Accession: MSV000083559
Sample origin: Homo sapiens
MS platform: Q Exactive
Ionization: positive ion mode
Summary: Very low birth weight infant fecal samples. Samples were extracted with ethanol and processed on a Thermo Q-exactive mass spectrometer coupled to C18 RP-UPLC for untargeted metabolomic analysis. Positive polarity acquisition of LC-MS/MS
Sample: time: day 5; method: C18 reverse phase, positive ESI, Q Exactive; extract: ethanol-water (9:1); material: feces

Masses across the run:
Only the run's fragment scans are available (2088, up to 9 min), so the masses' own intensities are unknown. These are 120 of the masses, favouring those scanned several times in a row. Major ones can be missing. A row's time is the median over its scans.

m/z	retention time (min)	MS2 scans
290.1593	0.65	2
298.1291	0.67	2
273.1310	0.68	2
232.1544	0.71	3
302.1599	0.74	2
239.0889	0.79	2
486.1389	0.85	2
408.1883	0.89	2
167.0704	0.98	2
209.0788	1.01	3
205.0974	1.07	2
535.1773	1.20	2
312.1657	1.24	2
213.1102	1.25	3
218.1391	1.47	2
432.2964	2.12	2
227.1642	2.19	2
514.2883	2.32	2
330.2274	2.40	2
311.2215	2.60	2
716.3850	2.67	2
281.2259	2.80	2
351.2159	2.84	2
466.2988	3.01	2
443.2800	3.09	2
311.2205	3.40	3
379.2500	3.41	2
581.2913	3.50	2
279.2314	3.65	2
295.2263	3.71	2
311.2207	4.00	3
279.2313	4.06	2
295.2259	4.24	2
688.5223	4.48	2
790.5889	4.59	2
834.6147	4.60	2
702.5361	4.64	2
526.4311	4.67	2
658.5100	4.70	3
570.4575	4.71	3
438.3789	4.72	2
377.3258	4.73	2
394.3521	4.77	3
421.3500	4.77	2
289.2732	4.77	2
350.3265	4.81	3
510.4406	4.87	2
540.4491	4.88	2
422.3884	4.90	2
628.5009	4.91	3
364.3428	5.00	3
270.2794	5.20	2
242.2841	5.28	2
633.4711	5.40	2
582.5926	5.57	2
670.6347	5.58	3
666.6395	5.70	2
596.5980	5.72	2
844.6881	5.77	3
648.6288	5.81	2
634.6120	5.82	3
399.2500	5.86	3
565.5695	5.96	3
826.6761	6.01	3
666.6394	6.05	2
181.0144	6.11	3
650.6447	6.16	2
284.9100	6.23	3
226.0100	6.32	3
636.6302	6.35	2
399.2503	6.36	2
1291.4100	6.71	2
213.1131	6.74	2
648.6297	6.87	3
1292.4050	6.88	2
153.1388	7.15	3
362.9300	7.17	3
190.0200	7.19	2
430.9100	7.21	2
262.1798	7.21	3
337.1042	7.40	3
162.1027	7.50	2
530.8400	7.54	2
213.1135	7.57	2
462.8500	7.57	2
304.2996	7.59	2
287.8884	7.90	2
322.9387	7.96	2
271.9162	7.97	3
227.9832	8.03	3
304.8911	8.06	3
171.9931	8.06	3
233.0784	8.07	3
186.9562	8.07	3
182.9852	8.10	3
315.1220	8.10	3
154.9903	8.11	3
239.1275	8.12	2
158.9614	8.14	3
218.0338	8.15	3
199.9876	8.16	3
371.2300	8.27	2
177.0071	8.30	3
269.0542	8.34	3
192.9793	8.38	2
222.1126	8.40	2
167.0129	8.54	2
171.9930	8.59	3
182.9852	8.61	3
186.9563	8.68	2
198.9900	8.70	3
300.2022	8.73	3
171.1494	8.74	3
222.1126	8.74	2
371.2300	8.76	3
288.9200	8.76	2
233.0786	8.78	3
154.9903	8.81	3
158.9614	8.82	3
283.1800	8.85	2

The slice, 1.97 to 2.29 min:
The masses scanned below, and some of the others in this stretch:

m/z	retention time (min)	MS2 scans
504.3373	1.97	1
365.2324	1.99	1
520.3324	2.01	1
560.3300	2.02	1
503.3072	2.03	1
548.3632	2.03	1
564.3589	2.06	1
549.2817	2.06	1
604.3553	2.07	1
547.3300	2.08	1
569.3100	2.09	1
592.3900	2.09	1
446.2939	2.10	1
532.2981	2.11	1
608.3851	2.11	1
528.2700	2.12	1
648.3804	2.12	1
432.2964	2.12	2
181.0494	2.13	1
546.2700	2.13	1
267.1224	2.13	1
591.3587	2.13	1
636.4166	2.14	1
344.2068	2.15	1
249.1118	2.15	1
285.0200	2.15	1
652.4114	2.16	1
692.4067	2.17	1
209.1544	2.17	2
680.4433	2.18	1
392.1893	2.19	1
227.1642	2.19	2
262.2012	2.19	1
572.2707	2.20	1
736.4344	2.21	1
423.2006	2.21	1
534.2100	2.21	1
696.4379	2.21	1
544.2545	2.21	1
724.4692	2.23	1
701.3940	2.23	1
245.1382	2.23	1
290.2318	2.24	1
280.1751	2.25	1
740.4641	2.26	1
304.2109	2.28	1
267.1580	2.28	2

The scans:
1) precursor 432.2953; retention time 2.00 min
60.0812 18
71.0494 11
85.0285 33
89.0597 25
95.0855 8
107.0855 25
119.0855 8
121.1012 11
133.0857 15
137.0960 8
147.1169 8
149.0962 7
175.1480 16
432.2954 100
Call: Tentative composition C22H42NO7+. (p = 0.53).
Assigned peaks:
  432.2954: C22H42NO7+ precursor
  175.1480: C13H19+
  149.0962: C10H13O+
  147.1169: C11H15+
  137.0960: C9H13O+
  133.0857: C6H13O3+
  121.1012: C9H13+
  119.0855: C9H11+
  107.0855: C8H11+
  95.0855: C7H11+
  89.0597: C4H9O2+
  85.0285: C4H5O2+
  71.0494: C4H7O+
  60.0812: C3H10N+

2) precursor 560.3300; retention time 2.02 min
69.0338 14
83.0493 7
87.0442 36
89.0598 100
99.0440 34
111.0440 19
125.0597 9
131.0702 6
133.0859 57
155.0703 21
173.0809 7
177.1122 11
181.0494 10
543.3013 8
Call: Ion C24H50NO13+, likely [M+NH4]+ of C24H46O13; structure open. (p = 0.98).
Assigned peaks:
  543.3013: C24H47O13+ (NH3 lost)
  181.0494: C9H9O4+
  177.1122: C8H17O4+
  173.0809: C8H13O4+
  155.0703: C8H11O3+
  133.0859: C6H13O3+
  131.0702: C6H11O3+
  125.0597: C7H9O2+
  111.0440: C6H7O2+
  99.0440: C5H7O2+
  89.0598: C4H9O2+
  87.0442: C4H7O2+
  83.0493: C5H7O+
  69.0338: C4H5O+

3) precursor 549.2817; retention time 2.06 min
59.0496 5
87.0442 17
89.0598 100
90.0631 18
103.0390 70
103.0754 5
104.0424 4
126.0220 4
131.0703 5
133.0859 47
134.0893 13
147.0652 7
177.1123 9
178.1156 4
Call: Low-mass fragments fit 103.0390 C4H7O3+, 89.0598 C4H9O2+, 87.0442 C4H7O2+. No formula scored well. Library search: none.

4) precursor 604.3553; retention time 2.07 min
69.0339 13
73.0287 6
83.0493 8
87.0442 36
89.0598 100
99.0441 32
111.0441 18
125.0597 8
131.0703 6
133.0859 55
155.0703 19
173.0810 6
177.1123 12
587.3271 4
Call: Ion C26H54NO14+, likely [M+NH4]+ of C26H50O14; structure open. (p = 0.96).
Assigned peaks:
  587.3271: C26H51O14+ (NH3 lost)
  177.1123: C8H17O4+
  173.0810: C8H13O4+
  155.0703: C8H11O3+
  133.0859: C6H13O3+
  131.0703: C6H11O3+
  125.0597: C7H9O2+
  111.0441: C6H7O2+
  99.0441: C5H7O2+
  89.0598: C4H9O2+
  87.0442: C4H7O2+
  83.0493: C5H7O+
  73.0287: C3H5O2+
  69.0339: C4H5O+

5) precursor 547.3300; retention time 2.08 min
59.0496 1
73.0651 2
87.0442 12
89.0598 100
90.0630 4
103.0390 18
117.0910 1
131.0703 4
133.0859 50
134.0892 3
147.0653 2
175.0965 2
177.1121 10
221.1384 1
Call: [M+H]+ of C24H50O13, probably dodecaethylene glycol, OCCOCCOCCOCCOCCOCCOCCOCCOCCOCCOCCOCCO. (p = 0.83).
Assigned peaks:
  177.1121: C8H17O4+ from *CCOCCOCCOCCO
  133.0859: C6H13O3+ from *CCOCCOCCO
  103.0390: C4H7O3+
  89.0598: C4H9O2+ from *CCOCCO
  87.0442: C4H7O2+
Ranked candidates for C24H50O13 [M+H]+:
  dodecaethylene glycol, OCCOCCOCCOCCOCCOCCOCCOCCOCCOCCOCCOCCO, p=0.83
  other, p=0.17

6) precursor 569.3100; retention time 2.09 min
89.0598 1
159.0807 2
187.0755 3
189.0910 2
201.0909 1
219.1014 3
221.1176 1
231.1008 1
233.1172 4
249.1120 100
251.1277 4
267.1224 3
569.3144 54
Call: Comes out with scan 5, and the two masses fit one molecule, C24H50O13, as [M+H]+ there and [M+Na]+ here. [M+Na]+ of C24H50O13, probably dodecaethylene glycol, OCCOCCOCCOCCOCCOCCOCCOCCOCCOCCOCCOCCO. (p = 0.78). Likely class: Organooxygen compounds. Another ion of the same compound would help confirm this.
Assigned peaks:
  569.3144: C24H50NaO13+ precursor
  249.1120: C14H17O4+
  233.1172: C14H17O3+

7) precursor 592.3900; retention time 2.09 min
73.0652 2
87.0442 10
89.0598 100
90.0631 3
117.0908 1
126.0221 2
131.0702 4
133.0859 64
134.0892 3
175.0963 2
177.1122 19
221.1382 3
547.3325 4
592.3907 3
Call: Ion C26H58NO13+, likely [M+NH4]+ of C26H54O13; structure open. (p = 0.77).
Assigned peaks:
  592.3907: C26H58NO13+ precursor
  177.1122: C8H17O4+
  133.0859: C6H13O3+
  131.0702: C6H11O3+
  89.0598: C4H9O2+
  87.0442: C4H7O2+
Ranked candidates for C26H54O13 [M+NH4]+:
  CCOCCOCCOCCOCCOCCOCCOCCOCCOCCOCCOCCOCCO, p=0.43
  OCCOCCOCCOCCOCCOCCCCOCCOCCOCCOCCOCCOCCO, p=0.05
  other, p=0.52

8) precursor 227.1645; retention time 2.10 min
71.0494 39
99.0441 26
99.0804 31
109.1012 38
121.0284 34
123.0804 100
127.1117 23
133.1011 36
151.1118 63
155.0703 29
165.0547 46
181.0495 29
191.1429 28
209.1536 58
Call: Composition C13H23O3+; not identified further. (p = 1.00).
Assigned peaks:
  209.1536: C13H21O2+ (H2O lost)
  191.1429: C13H19O+ (2 H2O lost)
  155.0703: C8H11O3+ (C5H12 lost)
  151.1118: C10H15O+ (C3H8O2 lost)
  133.1011: C10H13+
  127.1117: C8H15O+ (C5H8O2 lost)
  123.0804: C8H11O+ (C5H12O2 lost)
  109.1012: C8H13+ (C5H10O3 lost)
  99.0804: C6H11O+ (C7H12O2 lost)
  99.0441: C5H7O2+ (C8H16O lost)
  71.0494: C4H7O+ (C9H16O2 lost)

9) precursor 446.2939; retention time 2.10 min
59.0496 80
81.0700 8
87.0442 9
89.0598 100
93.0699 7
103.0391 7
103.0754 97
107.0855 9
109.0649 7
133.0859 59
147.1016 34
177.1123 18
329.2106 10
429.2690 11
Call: Ion C19H44NO10+, likely [M+NH4]+ of C19H40O10; structure open. A better scan would help confirm this. (p = 0.77).
Assigned peaks:
  429.2690: C19H41O10+ (NH3 lost)
  177.1123: C8H17O4+
  147.1016: C7H15O3+
  133.0859: C6H13O3+
  109.0649: C7H9O+
  107.0855: C8H11+
  103.0754: C5H11O2+
  103.0391: C4H7O3+
  93.0699: C7H9+
  89.0598: C4H9O2+
  87.0442: C4H7O2+
  81.0700: C6H9+
  59.0496: C3H7O+
Ranked candidates for C19H40O10 [M+NH4]+:
  CC(O)COCCOCCOCCOCCOCCOCCOCCOCCO, p=0.19
  CC(CO)OCCOCCOCCOCCOCCOCCOCCOCCO (in silico), p=0.07
  nonaethylene glycol monomethyl ether, COCCOCCOCCOCCOCCOCCOCCOCCOCCO, p=0.05
  OCCCOCCOCCOCCOCCOCCOCCOCCOCCO (in silico), p=0.03
  other, p=0.66

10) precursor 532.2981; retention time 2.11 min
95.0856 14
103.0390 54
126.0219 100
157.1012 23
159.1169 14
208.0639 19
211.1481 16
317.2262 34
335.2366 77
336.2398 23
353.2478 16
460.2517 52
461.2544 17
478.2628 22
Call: Ion C26H46NO8S+, likely [M+H]+ of C26H45NO8S; structure open. (p = 0.94). Likely class: Steroids and steroid derivatives.
Assigned peaks:
  478.2628: C26H40NO5S+ (3 H2O lost)
  460.2517: C26H38NO4S+
  353.2478: C24H33O2+
  335.2366: C24H31O+
  317.2262: C24H29+
  211.1481: C16H19+
  208.0639: C7H14NO4S+
  159.1169: C12H15+
  157.1012: C12H13+
  126.0219: C2H8NO3S+
  103.0390: C4H7O3+
  95.0856: C7H11+
Ranked candidates for C26H45NO8S [M+H]+:
  CC(CCC(=O)NCCS(=O)(=O)O)C1CCC2(O)C3C(O)CC4CC(O)CC(O)C4(C)C3CCC12C, p=0.04
  CC(CCC(=O)NCCS(=O)(=O)O)C1CCC2C3C(O)C(O)C4CC(O)CCC4(C)C3CC(O)C12C (in silico), p=0.03
  CC(CCC(=O)NCCS(=O)(=O)O)C1C(O)CC2C3C(O)C(O)C4CC(O)CCC4(C)C3CCC21C (in silico), p=0.03
  other, p=0.90

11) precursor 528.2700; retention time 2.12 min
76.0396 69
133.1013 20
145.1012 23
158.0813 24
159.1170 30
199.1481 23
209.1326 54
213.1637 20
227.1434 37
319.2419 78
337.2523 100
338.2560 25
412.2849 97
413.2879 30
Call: Tentative composition C26H43NO8P+. (p = 0.61).
Assigned peaks:
  227.1434: C16H19O+
  213.1637: C16H21+
  209.1326: C16H17+
  199.1481: C15H19+
  159.1170: C12H15+
  158.0813: C7H12NO3+
  145.1012: C11H13+
  133.1013: C10H13+
  76.0396: C2H6NO2+

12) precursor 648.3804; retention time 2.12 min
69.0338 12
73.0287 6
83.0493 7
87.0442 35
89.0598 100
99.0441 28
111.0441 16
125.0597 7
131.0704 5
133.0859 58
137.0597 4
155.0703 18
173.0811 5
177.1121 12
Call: Ion C28H58NO15+, likely [M+NH4]+ of C28H54O15; structure open. (p = 0.96).
Assigned peaks:
  177.1121: C8H17O4+
  173.0811: C8H13O4+
  155.0703: C8H11O3+
  137.0597: C8H9O2+
  133.0859: C6H13O3+
  131.0704: C6H11O3+
  125.0597: C7H9O2+
  111.0441: C6H7O2+
  99.0441: C5H7O2+
  89.0598: C4H9O2+
  87.0442: C4H7O2+
  83.0493: C5H7O+
  73.0287: C3H5O2+
  69.0338: C4H5O+
Ranked candidates for C28H54O15 [M+NH4]+:
  OCCOCCOCCOCCOCCOCCOC1COC2C(OCCOCCOCCOCCOCCO)COC12 (in silico), p=0.14
  other, p=0.86

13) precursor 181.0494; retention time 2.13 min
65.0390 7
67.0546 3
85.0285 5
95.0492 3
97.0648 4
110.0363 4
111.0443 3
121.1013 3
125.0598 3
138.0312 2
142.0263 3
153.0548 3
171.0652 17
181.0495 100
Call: Composition C9H9O4+; not identified further. Possibly formed in the source. (p = 1.00).
Assigned peaks:
  181.0495: C9H9O4+ precursor
  153.0548: C8H9O3+ (CO lost)
  125.0598: C7H9O2+ (C2O2 lost)
  111.0443: C6H7O2+ (C3H2O2 lost)
  97.0648: C6H9O+ (C3O3 lost)
  95.0492: C6H7O+ (C3H2O3 lost)
  85.0285: C4H5O2+ (C5H4O2 lost)
  67.0546: C5H7+ (C4H2O4 lost)
  65.0390: C5H5+ (C4H4O4 lost)

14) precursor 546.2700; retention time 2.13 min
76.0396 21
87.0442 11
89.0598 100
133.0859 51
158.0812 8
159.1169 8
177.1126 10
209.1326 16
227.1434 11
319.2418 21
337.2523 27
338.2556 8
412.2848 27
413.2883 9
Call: [M+H]+ of C26H43NO9S; a weak lead is CC(CCC(=O)NCC(=O)O)C1CCC2C3C(O)CC4CC(OS(=O)(=O)O)CCC4(C)C3CC(O)C12C or something close to it. (p = 0.51). Likely class: Steroids and steroid derivatives.
Assigned peaks:
  412.2848: C23H42NO3S+ (C3H2O6 lost)
  337.2523: C24H33O+
  319.2418: C24H31+
  227.1434: C16H19O+
  209.1326: C16H17+
  177.1126: C8H17O4+
  159.1169: C12H15+
  158.0812: C7H12NO3+
  133.0859: C6H13O3+
  89.0598: C4H9O2+
  87.0442: C4H7O2+
  76.0396: C2H6NO2+
Ranked candidates for C26H43NO9S [M+H]+:
  CC(CCC(=O)NCC(=O)O)C1CCC2C3C(O)CC4CC(OS(=O)(=O)O)CCC4(C)C3CC(O)C12C, p=0.07
  CC(CCC(=O)NCC(=O)O)C1CCC2C3C(OS(=O)(=O)O)CC4CC(O)CCC4(C)C3CC(O)C12C, p=0.04
  other, p=0.89

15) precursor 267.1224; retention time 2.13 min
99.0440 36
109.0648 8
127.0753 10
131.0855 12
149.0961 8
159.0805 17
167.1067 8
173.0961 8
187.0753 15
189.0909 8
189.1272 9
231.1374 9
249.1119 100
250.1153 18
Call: Ion C14H19O5+, likely [M+H]+ of C14H18O5; structure open. (p = 0.85).
Assigned peaks:
  249.1119: C14H17O4+ (H2O lost)
  189.1272: C13H17O+ (CH2O4 lost)
  189.0909: C12H13O2+ (C2H6O3 lost)
  187.0753: C12H11O2+
  173.0961: C12H13O+ (C2H6O4 lost)
  167.1067: C10H15O2+ (C4H4O3 lost)
  159.0805: C11H11O+ (C3H8O4 lost)
  149.0961: C10H13O+ (C4H6O4 lost)
  131.0855: C10H11+ (C4H8O5 lost)
  127.0753: C7H11O2+ (C7H8O3 lost)
  109.0648: C7H9O+ (C7H10O4 lost)
  99.0440: C5H7O2+ (C9H12O3 lost)

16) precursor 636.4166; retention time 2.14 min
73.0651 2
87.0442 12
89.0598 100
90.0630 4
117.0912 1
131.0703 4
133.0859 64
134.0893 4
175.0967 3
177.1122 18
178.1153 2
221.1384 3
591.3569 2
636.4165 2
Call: Ion C28H62NO14+, likely [M+NH4]+ of C28H58O14; structure open. (p = 0.94). Likely class: Organooxygen compounds.
Assigned peaks:
  636.4165: C28H62NO14+ precursor
  177.1122: C8H17O4+
  133.0859: C6H13O3+
  131.0703: C6H11O3+
  89.0598: C4H9O2+
  87.0442: C4H7O2+
Ranked candidates for C28H58O14 [M+NH4]+:
  CCOCCOCCOCCOCCOCCOCCOCCOCCOCCOCCOCCOCCOCCO, p=0.19
  OCCOCCOCCOCCOCCOCCOCCCCOCCOCCOCCOCCOCCOCCO (in silico), p=0.13
  other, p=0.68

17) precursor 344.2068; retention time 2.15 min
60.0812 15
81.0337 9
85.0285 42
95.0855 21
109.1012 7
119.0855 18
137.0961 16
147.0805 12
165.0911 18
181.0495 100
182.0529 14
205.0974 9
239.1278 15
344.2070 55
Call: acylcarnitine; CAR 10:2;O2; C17H29NO6; [M+H]+.
Assigned peaks:
  344.2070: C17H30NO6+ precursor
  239.1278: C13H19O4+ (C4H11NO2 lost)
  181.0495: C9H9O4+
  165.0911: C10H13O2+ (C7H17NO4 lost)
  147.0805: C10H11O+
  137.0961: C9H13O+
  119.0855: C9H11+
  109.1012: C8H13+
  95.0855: C7H11+
  85.0285: C4H5O2+
  81.0337: C5H5O+
  60.0812: C3H10N+

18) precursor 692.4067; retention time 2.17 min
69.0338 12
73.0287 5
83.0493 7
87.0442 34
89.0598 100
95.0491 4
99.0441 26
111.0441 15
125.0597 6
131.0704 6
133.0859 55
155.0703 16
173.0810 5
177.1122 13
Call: Ion C30H62NO16+, likely [M+NH4]+ of C30H58O16; structure open. (p = 0.97).
Assigned peaks:
  177.1122: C8H17O4+
  173.0810: C8H13O4+
  155.0703: C8H11O3+
  133.0859: C6H13O3+
  131.0704: C6H11O3+
  125.0597: C7H9O2+
  111.0441: C6H7O2+
  99.0441: C5H7O2+
  95.0491: C6H7O+
  89.0598: C4H9O2+
  87.0442: C4H7O2+
  83.0493: C5H7O+
  73.0287: C3H5O2+
  69.0338: C4H5O+

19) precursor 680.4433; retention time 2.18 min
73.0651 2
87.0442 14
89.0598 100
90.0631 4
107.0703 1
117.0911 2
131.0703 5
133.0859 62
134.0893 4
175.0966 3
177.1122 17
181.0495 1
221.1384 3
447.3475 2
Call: Ion C30H66NO15+, likely [M+NH4]+ of C30H62O15; structure open. (p = 0.87).
Assigned peaks:
  177.1122: C8H17O4+
  133.0859: C6H13O3+
  131.0703: C6H11O3+
  89.0598: C4H9O2+
  87.0442: C4H7O2+
Ranked candidates for C30H62O15 [M+NH4]+:
  CCOCCOCCOCCOCCOCCOCCOCCOCCOCCOCCOCCOCCOCCOCCO, p=0.43
  OCCOCCOCCOCCOCCOCCOCCCCOCCOCCOCCOCCOCCOCCOCCO, p=0.17
  other, p=0.40

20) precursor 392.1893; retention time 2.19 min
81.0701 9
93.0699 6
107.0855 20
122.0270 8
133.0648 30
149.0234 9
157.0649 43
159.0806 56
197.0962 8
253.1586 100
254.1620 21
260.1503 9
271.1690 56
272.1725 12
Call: Composition C21H30NO4S+; not identified further. (p = 0.96). Likely class: Steroids and steroid derivatives.
Assigned peaks:
  271.1690: C18H23O2+ (C3H7NO2S lost)
  253.1586: C18H21O+ (C3H9NO3S lost)
  197.0962: C14H13O+ (C7H17NO3S lost)
  159.0806: C11H11O+
  157.0649: C11H9O+
  149.0234: C8H5O3+
  133.0648: C9H9O+
  122.0270: C3H8NO2S+
  107.0855: C8H11+
  93.0699: C7H9+
  81.0701: C6H9+

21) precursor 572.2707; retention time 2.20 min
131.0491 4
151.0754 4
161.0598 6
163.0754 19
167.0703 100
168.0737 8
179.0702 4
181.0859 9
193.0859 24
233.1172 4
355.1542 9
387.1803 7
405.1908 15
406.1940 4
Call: [M+NH4]+ of C27H38O12; a weak lead is Ssioriside, COc1cc(CC(CO)C(COC2OCC(O)C(O)C2O)Cc2cc(OC)c(O)c(OC)c2)cc(OC)c1O or something close to it. (p = 0.69). Likely class: Lignan glycosides.
Assigned peaks:
  405.1908: C22H29O7+ (C5H13NO5 lost)
  233.1172: C14H17O3+
  193.0859: C11H13O3+
  181.0859: C10H13O3+
  179.0702: C10H11O3+
  167.0703: C9H11O3+
  163.0754: C10H11O2+
  161.0598: C10H9O2+
  151.0754: C9H11O2+
  131.0491: C9H7O+

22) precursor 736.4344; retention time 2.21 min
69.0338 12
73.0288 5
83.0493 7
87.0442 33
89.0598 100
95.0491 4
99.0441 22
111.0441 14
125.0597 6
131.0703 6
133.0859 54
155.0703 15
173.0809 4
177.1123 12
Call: Ion C32H66NO17+, likely [M+NH4]+ of C32H62O17; structure open. (p = 0.88).
Assigned peaks:
  177.1123: C8H17O4+
  173.0809: C8H13O4+
  155.0703: C8H11O3+
  133.0859: C6H13O3+
  131.0703: C6H11O3+
  125.0597: C7H9O2+
  111.0441: C6H7O2+
  99.0441: C5H7O2+
  95.0491: C6H7O+
  89.0598: C4H9O2+
  87.0442: C4H7O2+
  83.0493: C5H7O+
  73.0288: C3H5O2+
  69.0338: C4H5O+
Ranked candidates for C32H62O17 [M+NH4]+:
  OCCOCCOCCOCCOCCOCCOCCOC1COC2C(OCCOCCOCCOCCOCCOCCO)COC12 (in silico), p=0.12
  other, p=0.88

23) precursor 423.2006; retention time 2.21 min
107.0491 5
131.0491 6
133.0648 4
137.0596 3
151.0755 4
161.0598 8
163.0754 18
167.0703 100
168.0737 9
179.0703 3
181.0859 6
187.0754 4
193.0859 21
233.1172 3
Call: [M+H]+ of C22H30O8; best candidate, uncertain: 5,5'-Dimethoxysecoisolariciresinol, COc1cc(CC(CO)C(CO)Cc2cc(OC)c(O)c(OC)c2)cc(OC)c1O. (p = 0.56). Likely class: Dibenzylbutane lignans.
Assigned peaks:
  193.0859: C11H13O3+
  187.0754: C12H11O2+
  181.0859: C10H13O3+
  167.0703: C9H11O3+
  163.0754: C10H11O2+
  161.0598: C10H9O2+
  151.0755: C9H11O2+
  133.0648: C9H9O+
  131.0491: C9H7O+
  107.0491: C7H7O+
Ranked candidates for C22H30O8 [M+H]+:
  5,5'-Dimethoxysecoisolariciresinol, COc1cc(CC(CO)C(CO)Cc2cc(OC)c(O)c(OC)c2)cc(OC)c1O, p=0.56
  COc1cc(CC(O)C(O)CC(O)CCc2cc(OC)c(O)c(OC)c2)ccc1O, p=0.04
  other, p=0.40

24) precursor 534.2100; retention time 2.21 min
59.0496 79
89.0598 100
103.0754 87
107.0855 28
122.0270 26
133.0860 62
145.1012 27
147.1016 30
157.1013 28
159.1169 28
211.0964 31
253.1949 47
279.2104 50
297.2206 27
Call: Low-mass fragments fit 159.1169 C12H15+, 157.1013 C12H13+, 145.1012 C11H13+, 107.0855 C8H11+, 89.0598 C4H9O2+, 59.0496 C3H7O+. Ranked ion formulas (unconfirmed): C23H37NO11P+, score 0.12. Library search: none.

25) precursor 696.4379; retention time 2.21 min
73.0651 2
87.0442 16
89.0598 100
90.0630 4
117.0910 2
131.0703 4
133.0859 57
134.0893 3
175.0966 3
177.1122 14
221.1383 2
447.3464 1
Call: [M+NH4]+ of C30H62O16, probably HO-PEG15-OH, OCCOCCOCCOCCOCCOCCOCCOCCOCCOCCOCCOCCOCCOCCOCCO. (p = 0.89).
Assigned peaks:
  177.1122: C8H17O4+ from *CCOCCOCCOCCO
  133.0859: C6H13O3+ from *CCOCCOCCO
  131.0703: C6H11O3+
  89.0598: C4H9O2+ from *CCOCCO
  87.0442: C4H7O2+
Ranked candidates for C30H62O16 [M+NH4]+:
  HO-PEG15-OH, OCCOCCOCCOCCOCCOCCOCCOCCOCCOCCOCCOCCOCCOCCOCCO, p=0.89
  other, p=0.11

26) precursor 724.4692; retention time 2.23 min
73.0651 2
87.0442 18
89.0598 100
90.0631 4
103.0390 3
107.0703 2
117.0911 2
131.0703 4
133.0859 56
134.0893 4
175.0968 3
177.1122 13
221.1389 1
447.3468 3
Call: Tentative composition C32H70NO16+. (p = 0.59).
Assigned peaks:
  177.1122: C8H17O4+
  133.0859: C6H13O3+
  131.0703: C6H11O3+
  89.0598: C4H9O2+
  87.0442: C4H7O2+
Ranked candidates for C32H66O16 [M+NH4]+:
  OCCOCCOCCOCCOCCOCCOCCOCCCCOCCOCCOCCOCCOCCOCCOCCO (in silico), p=0.11
  CCOCCOCCOCCOCCOCCOCCOCCOCCOCCOCCOCCOCCOCCOCCOCCO, p=0.04
  other, p=0.85

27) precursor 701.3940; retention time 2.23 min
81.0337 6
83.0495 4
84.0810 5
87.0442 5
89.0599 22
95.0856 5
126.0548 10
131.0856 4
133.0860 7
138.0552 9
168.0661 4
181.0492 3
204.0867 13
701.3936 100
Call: Comes out with scan 25, and the two masses fit one molecule, C30H62O16, as [M+NH4]+ there and [M+Na]+ here. Going by this scan only: Low-mass fragments fit 131.0856 C10H11+, 95.0856 C7H11+, 89.0599 C4H9O2+, 87.0442 C4H7O2+, 84.0810 C5H10N+. No formula scored well. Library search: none.

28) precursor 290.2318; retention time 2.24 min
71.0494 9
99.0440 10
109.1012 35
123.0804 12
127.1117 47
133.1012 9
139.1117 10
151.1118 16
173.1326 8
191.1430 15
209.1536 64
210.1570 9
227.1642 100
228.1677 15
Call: Ion C15H32NO4+, likely [M+NH4]+ of C15H28O4; structure open. (p = 0.85).
Assigned peaks:
  227.1642: C13H23O3+
  209.1536: C13H21O2+
  191.1430: C13H19O+
  173.1326: C13H17+
  151.1118: C10H15O+
  139.1117: C9H15O+
  133.1012: C10H13+
  127.1117: C8H15O+ (C7H17NO3 lost)
  123.0804: C8H11O+
  109.1012: C8H13+
  99.0440: C5H7O2+
  71.0494: C4H7O+

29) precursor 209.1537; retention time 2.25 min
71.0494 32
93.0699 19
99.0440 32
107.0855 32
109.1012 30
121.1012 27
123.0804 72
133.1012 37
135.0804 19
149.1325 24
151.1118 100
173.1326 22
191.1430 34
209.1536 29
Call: Composition C13H21O2+; not identified further. (p = 1.00).
Assigned peaks:
  209.1536: C13H21O2+ precursor
  191.1430: C13H19O+ (H2O lost)
  173.1326: C13H17+ (2 H2O lost)
  151.1118: C10H15O+ (C3H6O lost)
  149.1325: C11H17+ (C2H4O2 lost)
  135.0804: C9H11O+ (C4H10O lost)
  133.1012: C10H13+ (C3H8O2 lost)
  123.0804: C8H11O+ (C5H10O lost)
  121.1012: C9H13+ (C4H8O2 lost)
  109.1012: C8H13+ (C5H8O2 lost)
  107.0855: C8H11+ (C5H10O2 lost)
  99.0440: C5H7O2+ (C8H14 lost)
  93.0699: C7H9+ (C6H12O2 lost)
  71.0494: C4H7O+ (C9H14O lost)

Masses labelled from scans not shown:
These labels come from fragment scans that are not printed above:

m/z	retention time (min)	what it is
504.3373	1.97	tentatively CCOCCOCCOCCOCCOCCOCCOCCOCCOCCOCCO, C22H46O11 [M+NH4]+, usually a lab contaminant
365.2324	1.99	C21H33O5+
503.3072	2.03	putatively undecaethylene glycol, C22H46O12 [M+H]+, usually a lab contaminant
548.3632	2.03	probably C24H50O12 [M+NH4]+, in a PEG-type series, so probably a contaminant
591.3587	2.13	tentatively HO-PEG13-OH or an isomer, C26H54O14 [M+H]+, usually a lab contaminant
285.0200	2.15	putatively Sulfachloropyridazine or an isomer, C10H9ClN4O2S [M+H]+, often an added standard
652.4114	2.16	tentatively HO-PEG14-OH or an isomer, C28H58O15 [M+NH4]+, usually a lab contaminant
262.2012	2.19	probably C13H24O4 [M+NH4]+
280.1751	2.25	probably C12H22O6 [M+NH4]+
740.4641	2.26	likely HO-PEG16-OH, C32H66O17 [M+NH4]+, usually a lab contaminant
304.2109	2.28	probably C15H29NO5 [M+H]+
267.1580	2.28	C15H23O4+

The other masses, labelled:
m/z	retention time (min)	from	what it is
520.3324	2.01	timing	probably [M+NH4]+ of the molecule that gives 503.3072 (putatively undecaethylene glycol), usually a lab contaminant
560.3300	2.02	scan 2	probably C24H46O13 [M+NH4]+, in a PEG-type series, so probably a contaminant
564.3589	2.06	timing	probably [M+NH4]+ of the molecule that gives 547.3300 (likely dodecaethylene glycol), usually a lab contaminant
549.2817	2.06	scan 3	unlabelled
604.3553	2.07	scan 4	probably C26H50O14 [M+NH4]+, in a PEG-type series, so probably a contaminant
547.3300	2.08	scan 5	likely dodecaethylene glycol, C24H50O13 [M+H]+, usually a lab contaminant
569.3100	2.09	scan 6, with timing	probably [M+Na]+ of the molecule that gives 547.3300 (likely dodecaethylene glycol), usually a lab contaminant
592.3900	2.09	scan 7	probably C26H54O13 [M+NH4]+, in a PEG-type series, so probably a contaminant
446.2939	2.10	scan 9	probably C19H40O10 [M+NH4]+
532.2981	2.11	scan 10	probably C26H45NO8S [M+H]+
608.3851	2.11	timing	probably [M+NH4]+ of the molecule that gives 591.3587 (tentatively HO-PEG13-OH or an isomer), usually a lab contaminant
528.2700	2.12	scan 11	tentatively C26H43NO8P+
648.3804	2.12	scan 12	probably C28H54O15 [M+NH4]+, in a PEG-type series, so probably a contaminant
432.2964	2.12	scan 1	tentatively C22H42NO7+
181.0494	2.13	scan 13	C9H9O4+
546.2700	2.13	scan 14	tentatively CC(CCC(=O)NCC(=O)O)C1CCC2C3C(O)CC4CC(OS(=O)(=O)O)CCC4(C)C3CC(O)C12C or an isomer, C26H43NO9S [M+H]+
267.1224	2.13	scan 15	probably C14H18O5 [M+H]+
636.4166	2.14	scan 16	probably C28H58O14 [M+NH4]+, in a PEG-type series, so probably a contaminant
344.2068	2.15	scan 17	CAR 10:2;O2, C17H29NO6 [M+H]+
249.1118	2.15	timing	probably [M+H-H2O]+ of the molecule that gives 267.1224 (C14H18O5)
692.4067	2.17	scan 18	probably C30H58O16 [M+NH4]+, in a PEG-type series, so probably a contaminant
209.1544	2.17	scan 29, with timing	probably [M+H-2H2O]+ of the molecule that gives 262.2012 (C13H24O4)
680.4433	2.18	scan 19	probably C30H62O15 [M+NH4]+, in a PEG-type series, so probably a contaminant
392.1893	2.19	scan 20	C21H30NO4S+
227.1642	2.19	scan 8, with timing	probably [M+H-H2O]+ of the molecule that gives 262.2012 (C13H24O4)
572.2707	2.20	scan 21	tentatively Ssioriside or an isomer, C27H38O12 [M+NH4]+
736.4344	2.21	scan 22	probably C32H62O17 [M+NH4]+, in a PEG-type series, so probably a contaminant
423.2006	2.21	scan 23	tentatively 5,5'-Dimethoxysecoisolariciresinol, C22H30O8 [M+H]+
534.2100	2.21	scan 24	unlabelled
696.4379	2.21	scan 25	likely HO-PEG15-OH, C30H62O16 [M+NH4]+, usually a lab contaminant
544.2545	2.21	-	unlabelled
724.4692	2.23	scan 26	tentatively C32H70NO16+, in a PEG-type series, so probably a contaminant
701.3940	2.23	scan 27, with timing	probably [M+Na]+ of the molecule that gives 696.4379 (likely HO-PEG15-OH), usually a lab contaminant
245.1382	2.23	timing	probably [M+H-H2O]+ of the molecule that gives 280.1751 (C12H22O6)
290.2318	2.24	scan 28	probably C15H28O4 [M+NH4]+

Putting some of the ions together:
- At 2.03 min, 2 masses probably come from one molecule, putatively undecaethylene glycol (C22H46O12), usually a lab contaminant: 503.3072 [M+H]+ and 520.3324 [M+NH4]+.
- At 2.08 min, 3 masses probably come from one molecule, likely dodecaethylene glycol (C24H50O13), usually a lab contaminant: 547.3300 [M+H]+, 569.3100 [M+Na]+ and 564.3589 [M+NH4]+.
- At 2.13 min, 2 masses probably come from one molecule, C14H18O5: 267.1224 [M+H]+ and 249.1118 [M+H-H2O]+.
- At 2.13 min, 2 masses probably come from one molecule, tentatively HO-PEG13-OH or an isomer (C26H54O14), usually a lab contaminant: 591.3587 [M+H]+ and 608.3851 [M+NH4]+.
- At 2.19 min, 3 masses probably come from one molecule, C13H24O4: 262.2012 [M+NH4]+, 227.1642 [M+H-H2O]+ and 209.1544 [M+H-2H2O]+.
- At 2.21 min, 2 masses probably come from one molecule, likely HO-PEG15-OH (C30H62O16), usually a lab contaminant: 696.4379 [M+NH4]+ and 701.3940 [M+Na]+.
- At 2.25 min, 2 masses probably come from one molecule, C12H22O6: 280.1751 [M+NH4]+ and 245.1382 [M+H-H2O]+.